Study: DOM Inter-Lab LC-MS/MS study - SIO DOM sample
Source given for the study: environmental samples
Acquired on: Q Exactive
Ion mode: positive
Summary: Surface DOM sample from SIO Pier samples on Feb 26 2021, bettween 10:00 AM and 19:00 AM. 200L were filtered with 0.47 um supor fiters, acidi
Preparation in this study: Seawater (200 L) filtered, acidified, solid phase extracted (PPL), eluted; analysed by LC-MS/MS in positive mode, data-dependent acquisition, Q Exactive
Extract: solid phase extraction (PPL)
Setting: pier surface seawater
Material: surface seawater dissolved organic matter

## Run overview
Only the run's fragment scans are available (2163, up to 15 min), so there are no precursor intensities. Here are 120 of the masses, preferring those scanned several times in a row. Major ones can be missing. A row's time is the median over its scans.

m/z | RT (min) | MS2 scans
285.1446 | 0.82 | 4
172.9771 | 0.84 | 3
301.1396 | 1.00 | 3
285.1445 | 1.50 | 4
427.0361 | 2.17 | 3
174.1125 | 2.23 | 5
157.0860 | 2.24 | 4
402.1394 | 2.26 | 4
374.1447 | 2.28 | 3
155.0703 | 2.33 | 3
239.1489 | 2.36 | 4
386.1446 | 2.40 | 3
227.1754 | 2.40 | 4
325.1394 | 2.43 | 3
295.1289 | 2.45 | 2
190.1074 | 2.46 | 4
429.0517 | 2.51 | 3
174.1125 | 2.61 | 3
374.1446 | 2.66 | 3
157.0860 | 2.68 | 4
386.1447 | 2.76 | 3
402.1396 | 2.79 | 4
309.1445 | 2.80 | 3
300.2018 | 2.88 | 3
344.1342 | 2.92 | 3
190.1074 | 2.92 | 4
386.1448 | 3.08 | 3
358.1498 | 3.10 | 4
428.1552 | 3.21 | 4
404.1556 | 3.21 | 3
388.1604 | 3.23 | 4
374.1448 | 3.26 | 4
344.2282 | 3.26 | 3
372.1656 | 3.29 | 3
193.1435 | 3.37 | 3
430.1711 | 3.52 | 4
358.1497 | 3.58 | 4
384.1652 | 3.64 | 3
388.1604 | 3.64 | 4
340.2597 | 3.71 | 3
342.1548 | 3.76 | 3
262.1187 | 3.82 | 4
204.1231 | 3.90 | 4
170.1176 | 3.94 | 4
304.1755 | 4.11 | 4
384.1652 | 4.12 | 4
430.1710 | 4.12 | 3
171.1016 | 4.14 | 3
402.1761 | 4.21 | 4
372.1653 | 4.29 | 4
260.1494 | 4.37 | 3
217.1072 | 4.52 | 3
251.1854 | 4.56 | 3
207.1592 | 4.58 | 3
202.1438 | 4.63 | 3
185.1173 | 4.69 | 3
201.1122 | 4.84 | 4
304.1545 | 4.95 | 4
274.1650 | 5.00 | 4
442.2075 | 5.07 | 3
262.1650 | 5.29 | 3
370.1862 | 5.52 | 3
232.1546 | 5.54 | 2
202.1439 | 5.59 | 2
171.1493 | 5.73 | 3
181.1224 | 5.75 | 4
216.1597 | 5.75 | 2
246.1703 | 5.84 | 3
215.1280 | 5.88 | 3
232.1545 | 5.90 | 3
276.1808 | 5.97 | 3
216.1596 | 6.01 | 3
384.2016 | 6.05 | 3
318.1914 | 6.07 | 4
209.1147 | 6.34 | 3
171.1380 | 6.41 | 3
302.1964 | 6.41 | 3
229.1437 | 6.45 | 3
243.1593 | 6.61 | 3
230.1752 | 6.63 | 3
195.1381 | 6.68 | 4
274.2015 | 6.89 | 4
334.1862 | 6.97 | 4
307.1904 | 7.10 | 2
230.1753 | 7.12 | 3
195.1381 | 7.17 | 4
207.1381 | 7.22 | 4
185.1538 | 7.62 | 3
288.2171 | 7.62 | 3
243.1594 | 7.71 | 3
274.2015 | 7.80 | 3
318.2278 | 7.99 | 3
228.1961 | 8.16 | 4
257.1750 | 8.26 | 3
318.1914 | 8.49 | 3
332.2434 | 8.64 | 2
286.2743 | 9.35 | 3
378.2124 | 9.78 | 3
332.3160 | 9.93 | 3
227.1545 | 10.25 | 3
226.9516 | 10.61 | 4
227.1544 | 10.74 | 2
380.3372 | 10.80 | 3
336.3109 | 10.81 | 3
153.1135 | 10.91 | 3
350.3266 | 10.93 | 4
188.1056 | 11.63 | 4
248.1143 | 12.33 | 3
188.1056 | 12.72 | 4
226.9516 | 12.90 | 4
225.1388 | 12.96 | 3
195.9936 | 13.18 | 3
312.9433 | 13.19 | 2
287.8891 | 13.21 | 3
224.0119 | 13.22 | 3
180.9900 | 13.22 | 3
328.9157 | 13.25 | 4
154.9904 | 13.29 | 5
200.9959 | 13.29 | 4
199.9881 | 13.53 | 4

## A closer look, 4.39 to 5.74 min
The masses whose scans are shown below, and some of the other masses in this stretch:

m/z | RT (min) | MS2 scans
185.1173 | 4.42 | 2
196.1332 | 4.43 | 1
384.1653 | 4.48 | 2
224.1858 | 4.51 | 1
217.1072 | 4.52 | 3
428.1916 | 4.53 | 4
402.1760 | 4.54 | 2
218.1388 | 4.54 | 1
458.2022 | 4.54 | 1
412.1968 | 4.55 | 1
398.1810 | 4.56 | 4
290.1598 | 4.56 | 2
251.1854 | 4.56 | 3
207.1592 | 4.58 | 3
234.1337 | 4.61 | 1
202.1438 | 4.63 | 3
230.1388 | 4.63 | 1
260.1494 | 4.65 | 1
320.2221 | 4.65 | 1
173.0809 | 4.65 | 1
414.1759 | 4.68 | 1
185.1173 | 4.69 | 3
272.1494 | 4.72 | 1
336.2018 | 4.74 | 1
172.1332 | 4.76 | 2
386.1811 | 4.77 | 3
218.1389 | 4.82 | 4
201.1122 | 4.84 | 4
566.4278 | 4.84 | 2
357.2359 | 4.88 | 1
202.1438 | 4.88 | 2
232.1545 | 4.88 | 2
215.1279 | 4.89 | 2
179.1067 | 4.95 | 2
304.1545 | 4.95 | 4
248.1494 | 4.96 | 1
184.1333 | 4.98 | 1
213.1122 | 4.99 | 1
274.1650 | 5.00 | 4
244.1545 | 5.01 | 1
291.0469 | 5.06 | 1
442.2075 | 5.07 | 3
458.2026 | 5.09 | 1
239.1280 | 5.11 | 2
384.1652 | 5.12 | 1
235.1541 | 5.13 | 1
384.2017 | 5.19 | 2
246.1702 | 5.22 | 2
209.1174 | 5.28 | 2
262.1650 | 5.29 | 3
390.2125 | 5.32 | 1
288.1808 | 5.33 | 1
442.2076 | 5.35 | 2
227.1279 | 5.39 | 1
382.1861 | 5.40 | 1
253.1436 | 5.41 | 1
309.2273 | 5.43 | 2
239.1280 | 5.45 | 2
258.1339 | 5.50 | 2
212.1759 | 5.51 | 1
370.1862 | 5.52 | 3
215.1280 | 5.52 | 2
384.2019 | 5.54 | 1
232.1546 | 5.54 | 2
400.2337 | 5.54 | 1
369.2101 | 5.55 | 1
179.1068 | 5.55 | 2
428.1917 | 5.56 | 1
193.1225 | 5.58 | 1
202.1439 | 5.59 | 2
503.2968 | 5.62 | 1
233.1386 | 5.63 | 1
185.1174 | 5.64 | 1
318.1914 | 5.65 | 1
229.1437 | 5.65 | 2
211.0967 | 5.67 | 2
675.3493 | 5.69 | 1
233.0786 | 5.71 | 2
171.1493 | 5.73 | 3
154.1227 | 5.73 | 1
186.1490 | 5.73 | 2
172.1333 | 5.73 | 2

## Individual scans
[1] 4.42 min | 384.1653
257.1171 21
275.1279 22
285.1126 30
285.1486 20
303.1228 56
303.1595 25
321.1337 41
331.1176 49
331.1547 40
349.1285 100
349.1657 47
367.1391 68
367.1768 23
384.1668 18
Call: The ion is C18H26NO8+. Confidence 1.00.
Annotated peaks: 384.1668: C18H26NO8+ precursor; 367.1391: C18H23O8+ (loss of NH3); 349.1285: C18H21O7+ (loss of H2O + NH3); 331.1176: C18H19O6+ (loss of 2 H2O + NH3); 321.1337: C17H21O6+ (loss of CH5NO2); 303.1228: C17H19O5+; 285.1126: C17H17O4+; 275.1279: C16H19O4+; 257.1171: C16H17O3+

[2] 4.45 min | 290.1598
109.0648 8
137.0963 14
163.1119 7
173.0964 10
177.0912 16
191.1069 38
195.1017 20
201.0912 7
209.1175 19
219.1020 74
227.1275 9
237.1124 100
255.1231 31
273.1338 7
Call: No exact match. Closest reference: a known compound, NC(CCCCCC(=O)O)CCCCC(=O)O ([M+H]+ 246.1700), shifted by +43.9898 (+CO2). 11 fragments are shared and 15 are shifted. Ion C13H24NO6+, neutral C13H23NO6. The scaffold is a hypothesis.
Annotated peaks: 273.1338: C13H21O6+ (loss of NH3); 255.1231: C13H19O5+ (loss of H2O + NH3); 237.1124: C13H17O4+ (loss of 2 H2O + NH3); 219.1020: C13H15O3+; 209.1175: C12H17O3+; 201.0912: C13H13O2+; 195.1017: C11H15O3+; 191.1069: C12H15O2+; 177.0912: C11H13O2+; 109.0648: C7H9O+

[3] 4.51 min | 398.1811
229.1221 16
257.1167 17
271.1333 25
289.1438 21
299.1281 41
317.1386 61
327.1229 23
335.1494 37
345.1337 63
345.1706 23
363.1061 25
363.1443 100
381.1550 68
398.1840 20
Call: The ion is C19H28NO8+. Confidence 1.00.
Annotated peaks: 398.1840: C19H28NO8+ precursor; 381.1550: C19H25O8+ (loss of NH3); 363.1443: C19H23O7+ (loss of H2O + NH3); 345.1337: C19H21O6+ (loss of 2 H2O + NH3); 335.1494: C18H23O6+ (loss of CH5NO2); 327.1229: C19H19O5+; 317.1386: C18H21O5+; 299.1281: C18H19O4+; 289.1438: C17H21O4+; 271.1333: C17H19O3+; 257.1167: C16H17O3+; 229.1221: C15H17O2+

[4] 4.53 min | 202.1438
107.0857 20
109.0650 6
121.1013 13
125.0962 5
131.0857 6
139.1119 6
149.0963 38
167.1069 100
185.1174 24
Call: Ion C10H20NO3+, likely [M+NH4]+ of C10H16O3; structure open. Confidence 0.99. Class: Lactones.
Ranked candidates for C10H16O3 [M+NH4]+: 0.17 CC(=O)CCCCC1CCC(=O)O1 (in silico); 0.03 CC(=O)CCC1CC(=O)OC1(C)C; 0.03 6,6-dimethyl-5-(2-oxopropyl)oxan-2-one, CC(=O)CC1CCC(=O)OC1(C)C; 0.77 not listed
Annotated peaks: 185.1174: C10H17O3+ (loss of NH3); 167.1069: C10H15O2+ (loss of H2O + NH3); 149.0963: C10H13O+ (loss of 2 H2O + NH3); 139.1119: C9H15O+ (loss of CH5NO2); 131.0857: C10H11+; 125.0962: C8H13O+ (loss of C2H7NO2); 121.1013: C9H13+; 109.0650: C7H9O+; 107.0857: C8H11+

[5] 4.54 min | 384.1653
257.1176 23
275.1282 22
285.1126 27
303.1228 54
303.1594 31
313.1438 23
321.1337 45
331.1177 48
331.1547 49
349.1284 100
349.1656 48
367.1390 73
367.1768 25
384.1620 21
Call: The ion is C18H26NO8+. Confidence 1.00.
Annotated peaks: 384.1620: C18H26NO8+ precursor; 367.1390: C18H23O8+ (loss of NH3); 349.1284: C18H21O7+ (loss of H2O + NH3); 331.1177: C18H19O6+ (loss of 2 H2O + NH3); 321.1337: C17H21O6+ (loss of CH5NO2); 303.1228: C17H19O5+; 285.1126: C17H17O4+; 275.1282: C16H19O4+; 257.1176: C16H17O3+

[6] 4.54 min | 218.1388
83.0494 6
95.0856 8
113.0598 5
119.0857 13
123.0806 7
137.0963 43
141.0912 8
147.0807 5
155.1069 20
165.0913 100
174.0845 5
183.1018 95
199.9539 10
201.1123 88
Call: The ion is C10H20NO4+. Confidence 1.00.
Annotated peaks: 201.1123: C10H17O4+ (loss of NH3); 183.1018: C10H15O3+ (loss of H2O + NH3); 165.0913: C10H13O2+ (loss of 2 H2O + NH3); 155.1069: C9H15O2+ (loss of CH5NO2); 147.0807: C10H11O+; 141.0912: C8H13O2+ (loss of C2H7NO2); 137.0963: C9H13O+; 123.0806: C8H11O+; 119.0857: C9H11+; 113.0598: C6H9O2+; 95.0856: C7H11+; 83.0494: C5H7O+

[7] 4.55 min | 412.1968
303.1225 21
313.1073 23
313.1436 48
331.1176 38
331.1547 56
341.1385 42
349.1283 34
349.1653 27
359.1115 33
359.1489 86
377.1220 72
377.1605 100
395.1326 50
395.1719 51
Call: Ion C20H30NO8+, likely [M+NH4]+ of C20H26O8; structure open. Confidence 0.99.
Annotated peaks: 377.1605: C20H25O7+ (loss of H2O + NH3); 359.1489: C20H23O6+ (loss of 2 H2O + NH3); 349.1653: C19H25O6+ (loss of CH5NO2); 349.1283: C18H21O7+; 341.1385: C20H21O5+; 331.1547: C19H23O5+; 331.1176: C18H19O6+; 313.1436: C19H21O4+; 313.1073: C18H17O5+; 303.1225: C17H19O5+

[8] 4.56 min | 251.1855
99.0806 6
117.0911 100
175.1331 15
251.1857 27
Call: Ion C12H27O5+, likely [M+H]+ of C12H26O5; structure open. Confidence 0.99. Class: Organooxygen compounds.
Ranked candidates for C12H26O5 [M+H]+: 0.29 CC(O)COCC(C)OC(C)COCC(C)O; 0.18 Tetrapropylene glycol, CC(O)COC(C)COC(C)COC(C)CO; 0.17 CC(O)COC(C)COCC(C)OCC(C)O; 0.09 1-[2-[2-(2-hydroxypropoxy)propoxy]propoxy]propan-2-ol, CC(O)COCC(C)OCC(C)OCC(C)O; 0.09 3-[3-[3-(3-hydroxypropoxy)propoxy]propoxy]propan-1-ol, OCCCOCCCOCCCOCCCO; 0.18 not listed
Annotated peaks: 251.1857: C12H27O5+ precursor; 175.1331: C9H19O3+ (loss of C3H8O2); 117.0911: C6H13O2+; 99.0806: C6H11O+

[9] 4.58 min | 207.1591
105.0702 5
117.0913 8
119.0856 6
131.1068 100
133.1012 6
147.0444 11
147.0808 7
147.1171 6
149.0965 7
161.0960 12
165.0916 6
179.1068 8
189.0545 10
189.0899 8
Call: Ion C10H23O4+, likely [M+H]+ of C10H22O4; structure open. Confidence 0.98. Class: Organooxygen compounds.
Annotated peaks: 131.1068: C7H15O2+ (loss of C3H8O2); 119.0856: C9H11+; 117.0913: C6H13O2+ (loss of C4H10O2); 105.0702: C8H9+

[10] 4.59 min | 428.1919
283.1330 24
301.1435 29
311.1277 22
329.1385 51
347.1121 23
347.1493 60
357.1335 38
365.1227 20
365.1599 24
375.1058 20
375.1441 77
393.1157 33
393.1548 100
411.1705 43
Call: Ion C20H30NO9+, likely [M+NH4]+ of C20H26O9; structure open. Confidence 0.98.
Annotated peaks: 393.1548: C20H25O8+ (loss of H2O + NH3); 375.1441: C20H23O7+ (loss of 2 H2O + NH3); 365.1599: C19H25O7+ (loss of CH5NO2); 365.1227: C18H21O8+; 357.1335: C20H21O6+; 347.1493: C19H23O6+; 347.1121: C18H19O7+; 329.1385: C19H21O5+; 311.1277: C19H19O4+; 301.1435: C18H21O4+; 283.1330: C18H19O3+

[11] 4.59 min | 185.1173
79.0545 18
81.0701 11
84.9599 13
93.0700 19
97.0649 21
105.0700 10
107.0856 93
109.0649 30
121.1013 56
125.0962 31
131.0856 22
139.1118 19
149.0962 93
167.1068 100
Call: Elutes with scan 4, and the two masses fit one molecule, C10H16O3, as [M+NH4]+ there and [M+H]+ here. The ion is then C10H17O3+.
Annotated peaks: 167.1068: C10H15O2+ (loss of H2O); 149.0962: C10H13O+ (loss of 2 H2O); 139.1118: C9H15O+ (loss of CH2O2); 131.0856: C10H11+ (loss of 3 H2O); 125.0962: C8H13O+ (loss of C2H4O2); 121.1013: C9H13+ (loss of CH2O2 + H2O); 109.0649: C7H9O+ (loss of C3H8O2); 107.0856: C8H11+ (loss of C2H6O3); 105.0700: C8H9+; 97.0649: C6H9O+ (loss of C4H8O2); 93.0700: C7H9+ (loss of C3H8O3); 81.0701: C6H9+; 79.0545: C6H7+

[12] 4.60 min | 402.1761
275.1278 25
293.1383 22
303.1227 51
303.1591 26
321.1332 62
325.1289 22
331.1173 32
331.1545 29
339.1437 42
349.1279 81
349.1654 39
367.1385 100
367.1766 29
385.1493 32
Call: Ion C18H28NO9+, likely [M+NH4]+ of C18H24O9; structure open. Confidence 0.95.
Annotated peaks: 385.1493: C18H25O9+ (loss of NH3); 367.1385: C18H23O8+ (loss of H2O + NH3); 349.1279: C18H21O7+ (loss of 2 H2O + NH3); 339.1437: C17H23O7+ (loss of CH5NO2); 331.1173: C18H19O6+; 325.1289: C16H21O7+ (loss of C2H7NO2); 321.1332: C17H21O6+; 303.1227: C17H19O5+; 293.1383: C16H21O5+; 275.1278: C16H19O4+

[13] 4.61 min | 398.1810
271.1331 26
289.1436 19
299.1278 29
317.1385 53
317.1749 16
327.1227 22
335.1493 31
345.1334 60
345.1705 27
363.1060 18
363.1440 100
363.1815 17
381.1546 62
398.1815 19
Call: Ion C19H28NO8+, likely [M+NH4]+ of C19H24O8; structure open. Confidence 0.98.
Annotated peaks: 398.1815: C19H28NO8+ precursor; 381.1546: C19H25O8+ (loss of NH3); 363.1440: C19H23O7+ (loss of H2O + NH3); 345.1334: C19H21O6+ (loss of 2 H2O + NH3); 335.1493: C18H23O6+ (loss of CH5NO2); 327.1227: C19H19O5+; 317.1385: C18H21O5+; 299.1278: C18H19O4+; 289.1436: C17H21O4+; 271.1331: C17H19O3+

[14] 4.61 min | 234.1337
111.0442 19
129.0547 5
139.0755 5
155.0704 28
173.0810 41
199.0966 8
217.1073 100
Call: The ion is C10H20NO5+. Confidence 1.00.
Annotated peaks: 217.1073: C10H17O5+ (loss of NH3); 199.0966: C10H15O4+ (loss of H2O + NH3); 173.0810: C8H13O4+ (loss of C2H7NO); 155.0704: C8H11O3+; 139.0755: C8H11O2+; 129.0547: C6H9O3+; 111.0442: C6H7O2+

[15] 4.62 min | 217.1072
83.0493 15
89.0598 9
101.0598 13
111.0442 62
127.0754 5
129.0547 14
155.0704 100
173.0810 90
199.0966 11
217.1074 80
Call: The ion is C10H17O5+. Confidence 0.99.
Annotated peaks: 217.1074: C10H17O5+ precursor; 199.0966: C10H15O4+ (loss of H2O); 173.0810: C8H13O4+ (loss of C2H4O); 155.0704: C8H11O3+ (loss of C2H6O2); 129.0547: C6H9O3+ (loss of C4H8O2); 127.0754: C7H11O2+ (loss of C3H6O3); 111.0442: C6H7O2+; 101.0598: C5H9O2+; 89.0598: C4H9O2+; 83.0493: C5H7O+

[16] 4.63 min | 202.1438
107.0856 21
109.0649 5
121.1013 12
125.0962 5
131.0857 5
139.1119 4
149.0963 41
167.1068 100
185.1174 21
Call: Ion C10H20NO3+, likely [M+NH4]+ of C10H16O3; structure open. Confidence 0.99. Class: Lactones.
Ranked candidates for C10H16O3 [M+NH4]+: 0.17 CC(=O)CCCCC1CCC(=O)O1 (in silico); 0.03 CC(=O)CCC1CC(=O)OC1(C)C; 0.03 6,6-dimethyl-5-(2-oxopropyl)oxan-2-one, CC(=O)CC1CCC(=O)OC1(C)C; 0.77 not listed
Annotated peaks: 185.1174: C10H17O3+ (loss of NH3); 167.1068: C10H15O2+ (loss of H2O + NH3); 149.0963: C10H13O+ (loss of 2 H2O + NH3); 139.1119: C9H15O+ (loss of CH5NO2); 131.0857: C10H11+; 125.0962: C8H13O+ (loss of C2H7NO2); 121.1013: C9H13+; 109.0649: C7H9O+; 107.0856: C8H11+

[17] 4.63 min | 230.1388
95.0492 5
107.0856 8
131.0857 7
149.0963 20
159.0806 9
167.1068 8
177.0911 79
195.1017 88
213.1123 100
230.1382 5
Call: Ion C11H20NO4+, likely [M+NH4]+ of C11H16O4; structure open. Confidence 0.97.
Annotated peaks: 230.1382: C11H20NO4+ precursor; 213.1123: C11H17O4+ (loss of NH3); 195.1017: C11H15O3+ (loss of H2O + NH3); 177.0911: C11H13O2+ (loss of 2 H2O + NH3); 167.1068: C10H15O2+ (loss of CH5NO2); 159.0806: C11H11O+; 149.0963: C10H13O+; 131.0857: C10H11+; 107.0856: C8H11+; 95.0492: C6H7O+

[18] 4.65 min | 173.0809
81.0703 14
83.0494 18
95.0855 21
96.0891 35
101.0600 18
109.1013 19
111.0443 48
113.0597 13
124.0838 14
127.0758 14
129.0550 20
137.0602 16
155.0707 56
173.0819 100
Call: The ion is C8H13O4+. May be an in-source fragment. Confidence 0.91.
Annotated peaks: 173.0819: C8H13O4+ precursor; 155.0707: C8H11O3+ (loss of H2O); 137.0602: C8H9O2+ (loss of 2 H2O); 129.0550: C6H9O3+ (loss of C2H4O); 127.0758: C7H11O2+ (loss of CH2O2); 113.0597: C6H9O2+ (loss of C2H4O2); 111.0443: C6H7O2+ (loss of C2H6O2); 101.0600: C5H9O2+ (loss of C3H4O2); 95.0855: C7H11+ (loss of CH2O4); 83.0494: C5H7O+ (loss of C3H6O3); 81.0703: C6H9+ (loss of C2H4O4)

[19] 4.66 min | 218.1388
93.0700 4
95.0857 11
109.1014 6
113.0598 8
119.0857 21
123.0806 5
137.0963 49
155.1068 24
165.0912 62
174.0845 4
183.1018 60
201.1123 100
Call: The ion is C10H20NO4+. Confidence 1.00.
Annotated peaks: 201.1123: C10H17O4+ (loss of NH3); 183.1018: C10H15O3+ (loss of H2O + NH3); 165.0912: C10H13O2+ (loss of 2 H2O + NH3); 155.1068: C9H15O2+ (loss of CH5NO2); 137.0963: C9H13O+; 123.0806: C8H11O+; 119.0857: C9H11+; 113.0598: C6H9O2+; 109.1014: C8H13+; 95.0857: C7H11+; 93.0700: C7H9+

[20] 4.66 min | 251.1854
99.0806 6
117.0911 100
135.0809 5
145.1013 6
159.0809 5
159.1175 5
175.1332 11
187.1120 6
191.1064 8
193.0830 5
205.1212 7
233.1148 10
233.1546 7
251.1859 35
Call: Ion C12H27O5+, likely [M+H]+ of C12H26O5; structure open. Confidence 0.98. Class: Organooxygen compounds.
Annotated peaks: 251.1859: C12H27O5+ precursor; 175.1332: C9H19O3+ (loss of C3H8O2); 135.0809: C9H11O+; 117.0911: C6H13O2+; 99.0806: C6H11O+

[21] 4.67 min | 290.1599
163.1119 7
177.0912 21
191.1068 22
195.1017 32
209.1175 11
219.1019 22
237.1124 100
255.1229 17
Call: Ion C13H24NO6+, likely [M+NH4]+ of C13H20O6; structure open. Confidence 0.96.
Annotated peaks: 255.1229: C13H19O5+ (loss of H2O + NH3); 237.1124: C13H17O4+ (loss of 2 H2O + NH3); 219.1019: C13H15O3+; 209.1175: C12H17O3+; 195.1017: C11H15O3+; 191.1068: C12H15O2+; 177.0912: C11H13O2+; 163.1119: C11H15O+

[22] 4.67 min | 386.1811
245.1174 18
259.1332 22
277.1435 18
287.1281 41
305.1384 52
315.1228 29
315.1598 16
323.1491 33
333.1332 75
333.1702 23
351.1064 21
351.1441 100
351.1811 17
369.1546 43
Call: Ion C18H28NO8+, likely [M+NH4]+ of C18H24O8; structure open. Confidence 0.99.
Annotated peaks: 369.1546: C18H25O8+ (loss of NH3); 351.1441: C18H23O7+ (loss of H2O + NH3); 333.1332: C18H21O6+ (loss of 2 H2O + NH3); 323.1491: C17H23O6+ (loss of CH5NO2); 315.1228: C18H19O5+; 305.1384: C17H21O5+; 287.1281: C17H19O4+; 277.1435: C16H21O4+; 259.1332: C16H19O3+; 245.1174: C15H17O3+

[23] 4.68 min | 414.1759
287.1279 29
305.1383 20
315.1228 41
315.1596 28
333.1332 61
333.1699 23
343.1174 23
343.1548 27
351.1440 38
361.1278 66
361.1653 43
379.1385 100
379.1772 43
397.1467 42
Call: Ion C19H28NO9+, likely [M+NH4]+ of C19H24O9; structure open. Confidence 0.96.
Annotated peaks: 379.1385: C19H23O8+ (loss of H2O + NH3); 361.1278: C19H21O7+ (loss of 2 H2O + NH3); 351.1440: C18H23O7+ (loss of CH5NO2); 343.1174: C19H19O6+; 333.1332: C18H21O6+; 315.1228: C18H19O5+; 305.1383: C17H21O5+; 287.1279: C17H19O4+

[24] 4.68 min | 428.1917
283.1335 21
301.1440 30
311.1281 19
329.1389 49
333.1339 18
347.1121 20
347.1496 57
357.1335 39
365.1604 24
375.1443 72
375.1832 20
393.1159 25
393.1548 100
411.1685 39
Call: Ion C20H30NO9+, likely [M+NH4]+ of C20H26O9; structure open. Confidence 0.99.
Annotated peaks: 393.1548: C20H25O8+ (loss of H2O + NH3); 375.1443: C20H23O7+ (loss of 2 H2O + NH3); 365.1604: C19H25O7+ (loss of CH5NO2); 357.1335: C20H21O6+; 347.1496: C19H23O6+; 347.1121: C18H19O7+; 333.1339: C18H21O6+; 329.1389: C19H21O5+; 311.1281: C19H19O4+; 301.1440: C18H21O4+; 283.1335: C18H19O3+

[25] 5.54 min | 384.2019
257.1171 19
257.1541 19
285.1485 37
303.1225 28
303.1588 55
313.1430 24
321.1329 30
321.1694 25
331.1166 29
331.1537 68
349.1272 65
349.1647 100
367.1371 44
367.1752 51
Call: Ion C19H30NO7+, likely [M+NH4]+ of C19H26O7; structure open. Confidence 0.96.
Annotated peaks: 367.1752: C19H27O7+ (loss of NH3); 349.1647: C19H25O6+ (loss of H2O + NH3); 331.1537: C19H23O5+ (loss of 2 H2O + NH3); 321.1694: C18H25O5+ (loss of CH5NO2); 321.1329: C17H21O6+; 313.1430: C19H21O4+; 303.1588: C18H23O4+; 303.1225: C17H19O5+; 285.1485: C18H21O3+; 257.1541: C17H21O2+; 257.1171: C16H17O3+

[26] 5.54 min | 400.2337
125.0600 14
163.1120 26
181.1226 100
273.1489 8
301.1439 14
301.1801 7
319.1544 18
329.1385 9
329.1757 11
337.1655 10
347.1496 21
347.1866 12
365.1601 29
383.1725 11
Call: Ion C20H34NO7+, likely [M+NH4]+ of C20H30O7; structure open. Confidence 0.92.
Annotated peaks: 347.1866: C20H27O5+ (loss of 2 H2O + NH3); 337.1655: C18H25O6+; 329.1757: C20H25O4+; 319.1544: C18H23O5+; 301.1801: C19H25O3+; 301.1439: C18H21O4+; 273.1489: C17H21O3+; 181.1226: C11H17O2+; 163.1120: C11H15O+; 125.0600: C7H9O2+

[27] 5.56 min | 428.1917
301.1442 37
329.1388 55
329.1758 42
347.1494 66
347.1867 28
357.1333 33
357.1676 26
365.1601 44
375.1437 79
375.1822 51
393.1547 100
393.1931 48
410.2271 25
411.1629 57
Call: Ion C20H30NO9+, likely [M+NH4]+ of C20H26O9; structure open. Confidence 0.97.
Annotated peaks: 393.1547: C20H25O8+ (loss of H2O + NH3); 375.1437: C20H23O7+ (loss of 2 H2O + NH3); 365.1601: C19H25O7+ (loss of CH5NO2); 357.1333: C20H21O6+; 347.1494: C19H23O6+; 329.1388: C19H21O5+; 301.1442: C18H21O4+

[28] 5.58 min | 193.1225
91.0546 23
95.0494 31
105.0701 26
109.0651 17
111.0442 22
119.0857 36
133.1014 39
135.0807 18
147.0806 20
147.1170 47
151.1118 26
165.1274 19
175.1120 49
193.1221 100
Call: The ion is C12H17O2+. May be an in-source fragment. Confidence 1.00.
Annotated peaks: 193.1221: C12H17O2+ precursor; 175.1120: C12H15O+ (loss of H2O); 165.1274: C11H17O+ (loss of CO); 151.1118: C10H15O+ (loss of C2H2O); 147.1170: C11H15+ (loss of CH2O2); 147.0806: C10H11O+ (loss of C2H6O); 135.0807: C9H11O+ (loss of C3H6O); 133.1014: C10H13+ (loss of C2H4O2); 119.0857: C9H11+ (loss of C3H6O2); 111.0442: C6H7O2+ (loss of C6H10); 109.0651: C7H9O+ (loss of C5H8O); 105.0701: C8H9+ (loss of C4H8O2); 95.0494: C6H7O+ (loss of C6H10O); 91.0546: C7H7+

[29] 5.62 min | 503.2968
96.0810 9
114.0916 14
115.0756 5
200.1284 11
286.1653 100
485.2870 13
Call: Ion C24H43N2O9+, likely [M+H]+ of C24H42N2O9; structure open. Confidence 0.93.
Annotated peaks: 485.2870: C24H41N2O8+ (loss of H2O); 286.1653: C14H24NO5+; 200.1284: C10H18NO3+; 115.0756: C6H11O2+; 114.0916: C6H12NO+; 96.0810: C6H10N+

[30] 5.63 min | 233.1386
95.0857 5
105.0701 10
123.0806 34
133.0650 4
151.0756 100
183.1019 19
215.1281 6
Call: Ion C11H21O5+, likely [M+H]+ of C11H20O5; structure open. Confidence 0.98.
Annotated peaks: 215.1281: C11H19O4+ (loss of H2O); 183.1019: C10H15O3+; 151.0756: C9H11O2+; 133.0650: C9H9O+; 123.0806: C8H11O+; 105.0701: C8H9+; 95.0857: C7H11+

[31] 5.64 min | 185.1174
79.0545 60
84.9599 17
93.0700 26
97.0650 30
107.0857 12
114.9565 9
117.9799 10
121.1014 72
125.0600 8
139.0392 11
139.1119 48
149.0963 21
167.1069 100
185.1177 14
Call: The ion is C10H17O3+. Confidence 0.99.
Annotated peaks: 185.1177: C10H17O3+ precursor; 167.1069: C10H15O2+ (loss of H2O); 149.0963: C10H13O+ (loss of 2 H2O); 139.1119: C9H15O+ (loss of CH2O2); 125.0600: C7H9O2+ (loss of C3H8O); 121.1014: C9H13+ (loss of CH2O2 + H2O); 107.0857: C8H11+ (loss of C2H6O3); 97.0650: C6H9O+ (loss of C4H8O2); 93.0700: C7H9+ (loss of C3H8O3); 79.0545: C6H7+

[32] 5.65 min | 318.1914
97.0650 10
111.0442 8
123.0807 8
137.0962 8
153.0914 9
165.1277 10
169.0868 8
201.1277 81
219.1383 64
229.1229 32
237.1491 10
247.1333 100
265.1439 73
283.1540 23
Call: Ion C15H28NO6+, likely [M+NH4]+ of C15H24O6; structure open. Confidence 0.99.
Annotated peaks: 283.1540: C15H23O5+ (loss of H2O + NH3); 265.1439: C15H21O4+ (loss of 2 H2O + NH3); 247.1333: C15H19O3+; 237.1491: C14H21O3+; 229.1229: C15H17O2+; 219.1383: C14H19O2+; 201.1277: C14H17O+; 169.0868: C9H13O3+; 165.1277: C11H17O+; 153.0914: C9H13O2+; 137.0962: C9H13O+; 123.0807: C8H11O+; 111.0442: C6H7O2+; 97.0650: C6H9O+

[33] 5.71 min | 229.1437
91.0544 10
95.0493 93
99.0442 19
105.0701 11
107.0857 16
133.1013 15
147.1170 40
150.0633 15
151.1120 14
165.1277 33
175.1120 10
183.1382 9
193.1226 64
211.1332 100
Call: A weak lead: FA 12:2;O2, C12H20O4, [M+H]+. Confidence 0.51.
Annotated peaks: 211.1332: C12H19O3+ (loss of H2O); 193.1226: C12H17O2+ (loss of 2 H2O); 183.1382: C11H19O2+ (loss of CH2O2); 175.1120: C12H15O+ (loss of 3 H2O); 165.1277: C11H17O+ (loss of CH2O2 + H2O); 151.1120: C10H15O+ (loss of C2H6O3); 147.1170: C11H15+; 133.1013: C10H13+; 107.0857: C8H11+; 105.0701: C8H9+; 99.0442: C5H7O2+; 95.0493: C6H7O+; 91.0544: C7H7+

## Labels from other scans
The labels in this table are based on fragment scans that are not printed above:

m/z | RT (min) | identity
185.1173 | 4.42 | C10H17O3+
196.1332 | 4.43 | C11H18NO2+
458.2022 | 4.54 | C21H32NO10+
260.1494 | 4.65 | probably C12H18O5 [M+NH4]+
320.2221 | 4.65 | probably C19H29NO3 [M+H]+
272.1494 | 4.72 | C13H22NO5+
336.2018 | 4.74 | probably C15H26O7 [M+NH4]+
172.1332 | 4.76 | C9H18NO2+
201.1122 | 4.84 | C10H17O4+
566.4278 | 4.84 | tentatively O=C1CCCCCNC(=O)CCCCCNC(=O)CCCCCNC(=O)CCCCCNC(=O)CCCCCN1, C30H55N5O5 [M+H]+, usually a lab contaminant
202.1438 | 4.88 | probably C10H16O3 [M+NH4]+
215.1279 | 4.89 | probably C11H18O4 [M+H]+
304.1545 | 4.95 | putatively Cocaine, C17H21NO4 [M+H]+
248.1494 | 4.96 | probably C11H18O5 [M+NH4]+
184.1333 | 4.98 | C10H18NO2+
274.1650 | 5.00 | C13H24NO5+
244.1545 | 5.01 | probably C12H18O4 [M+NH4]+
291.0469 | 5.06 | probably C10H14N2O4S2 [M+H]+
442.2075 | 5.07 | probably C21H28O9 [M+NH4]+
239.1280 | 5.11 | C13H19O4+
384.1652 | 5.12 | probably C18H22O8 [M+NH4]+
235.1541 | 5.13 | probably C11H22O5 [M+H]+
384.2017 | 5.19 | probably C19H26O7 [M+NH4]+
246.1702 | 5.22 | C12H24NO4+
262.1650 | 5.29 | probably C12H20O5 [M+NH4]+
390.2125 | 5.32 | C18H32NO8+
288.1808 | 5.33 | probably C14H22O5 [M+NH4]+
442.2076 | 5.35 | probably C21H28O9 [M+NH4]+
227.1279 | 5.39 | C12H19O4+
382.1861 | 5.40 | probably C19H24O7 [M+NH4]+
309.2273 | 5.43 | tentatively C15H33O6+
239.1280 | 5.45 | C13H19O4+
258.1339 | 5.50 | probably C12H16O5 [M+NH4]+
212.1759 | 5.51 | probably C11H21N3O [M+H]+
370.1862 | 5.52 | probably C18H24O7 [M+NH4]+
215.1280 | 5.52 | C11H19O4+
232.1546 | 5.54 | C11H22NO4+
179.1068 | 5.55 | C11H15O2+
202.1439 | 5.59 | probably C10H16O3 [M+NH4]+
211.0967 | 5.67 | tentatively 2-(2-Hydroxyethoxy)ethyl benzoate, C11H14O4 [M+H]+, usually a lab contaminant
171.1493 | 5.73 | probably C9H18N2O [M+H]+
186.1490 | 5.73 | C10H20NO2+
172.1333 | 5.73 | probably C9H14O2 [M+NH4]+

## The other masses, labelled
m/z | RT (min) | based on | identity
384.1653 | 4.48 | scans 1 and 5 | C18H26NO8+
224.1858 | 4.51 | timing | probably [M+NH4]+ of the molecule that gives 207.1592 (C10H22O4)
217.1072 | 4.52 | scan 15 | C10H17O5+
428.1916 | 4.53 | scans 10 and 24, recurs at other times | probably C20H26O9 [M+NH4]+ (perhaps background, or a peak's tail)
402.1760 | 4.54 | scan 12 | probably C18H24O9 [M+NH4]+
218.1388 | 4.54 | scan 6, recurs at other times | C10H20NO4+ (perhaps background, or a peak's tail)
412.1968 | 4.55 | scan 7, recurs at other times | probably C20H26O8 [M+NH4]+ (perhaps background, or a peak's tail)
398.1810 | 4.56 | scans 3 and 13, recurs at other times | probably C19H24O8 [M+NH4]+ (perhaps background, or a peak's tail)
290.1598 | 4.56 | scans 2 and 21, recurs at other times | probably C13H23NO6 [M+H]+ (perhaps background, or a peak's tail)
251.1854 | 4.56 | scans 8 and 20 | probably C12H26O5 [M+H]+
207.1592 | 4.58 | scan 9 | probably C10H22O4 [M+H]+
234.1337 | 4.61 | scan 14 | C10H20NO5+
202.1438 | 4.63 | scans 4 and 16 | probably C10H16O3 [M+NH4]+
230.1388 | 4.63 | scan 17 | probably C11H16O4 [M+NH4]+
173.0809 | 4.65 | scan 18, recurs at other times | C8H13O4+ (perhaps background, or a peak's tail)
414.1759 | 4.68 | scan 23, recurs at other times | probably C19H24O9 [M+NH4]+ (perhaps background, or a peak's tail)
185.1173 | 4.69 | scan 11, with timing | probably [M+H]+ of the molecule that gives 202.1438 (C10H16O3)
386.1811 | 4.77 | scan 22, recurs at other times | probably C18H24O8 [M+NH4]+ (perhaps background, or a peak's tail)
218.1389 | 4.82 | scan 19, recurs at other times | C10H20NO4+ (perhaps background, or a peak's tail)
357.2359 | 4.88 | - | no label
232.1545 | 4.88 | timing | probably [M+NH4]+ of the molecule that gives 215.1279 (C11H18O4)
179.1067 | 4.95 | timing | probably [M+H-2H2O]+ of the molecule that gives 215.1279 (C11H18O4)
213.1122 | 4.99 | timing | probably [M+H-H2O]+ of the molecule that gives 248.1494 (C11H18O5)
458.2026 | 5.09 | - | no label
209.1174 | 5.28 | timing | probably [M+H-2H2O]+ of the molecule that gives 262.1650 (C12H20O5)
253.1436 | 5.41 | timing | probably [M+H-H2O]+ of the molecule that gives 288.1808 (C14H22O5)
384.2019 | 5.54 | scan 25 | probably C19H26O7 [M+NH4]+
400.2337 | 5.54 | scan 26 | probably C20H30O7 [M+NH4]+
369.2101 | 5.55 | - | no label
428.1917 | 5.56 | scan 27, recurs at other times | probably C20H26O9 [M+NH4]+ (perhaps background, or a peak's tail)
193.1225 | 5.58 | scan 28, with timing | probably [M+H-2H2O]+ of the molecule that gives 229.1437 (tentatively FA 12:2;O2)
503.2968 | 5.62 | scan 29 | probably C24H42N2O9 [M+H]+
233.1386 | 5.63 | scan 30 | probably C11H20O5 [M+H]+
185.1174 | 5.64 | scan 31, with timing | probably [M+H]+ of the molecule that gives 202.1439 (C10H16O3)
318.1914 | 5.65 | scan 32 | probably C15H24O6 [M+NH4]+
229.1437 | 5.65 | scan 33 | tentatively FA 12:2;O2, C12H20O4 [M+H]+
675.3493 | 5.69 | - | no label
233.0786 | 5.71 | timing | probably [M+Na]+ of the molecule that gives 211.0967 (tentatively 2-(2-Hydroxyethoxy)ethyl benzoate), usually a lab contaminant
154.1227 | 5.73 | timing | probably [M+H-NH3]+ of the molecule that gives 171.1493 (C9H18N2O)

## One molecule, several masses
- At 4.58 min, 2 masses probably come from one molecule, C10H22O4: 207.1592 [M+H]+ and 224.1858 [M+NH4]+.
- At 4.63 min, 2 masses probably come from one molecule, C10H16O3: 202.1438 [M+NH4]+ and 185.1173 [M+H]+.
- At 4.89 min, 3 masses probably come from one molecule, C11H18O4: 215.1279 [M+H]+, 232.1545 [M+NH4]+ and 179.1067 [M+H-2H2O]+.
- At 4.96 min, 2 masses probably come from one molecule, C11H18O5: 248.1494 [M+NH4]+ and 213.1122 [M+H-H2O]+.
- At 5.29 min, 2 masses probably come from one molecule, C12H20O5: 262.1650 [M+NH4]+ and 209.1174 [M+H-2H2O]+.
- At 5.33 min, 2 masses probably come from one molecule, C14H22O5: 288.1808 [M+NH4]+ and 253.1436 [M+H-H2O]+.
- At 5.59 min, 2 masses probably come from one molecule, C10H16O3: 202.1439 [M+NH4]+ and 185.1174 [M+H]+.
- At 5.65 min, 2 masses probably come from one molecule, tentatively FA 12:2;O2 (C12H20O4): 229.1437 [M+H]+ and 193.1225 [M+H-2H2O]+.
- At 5.67 min, 2 masses probably come from one molecule, tentatively 2-(2-Hydroxyethoxy)ethyl benzoate (C11H14O4), usually a lab contaminant: 211.0967 [M+H]+ and 233.0786 [M+Na]+.
- At 5.73 min, 2 masses probably come from one molecule, C9H18N2O: 171.1493 [M+H]+ and 154.1227 [M+H-NH3]+.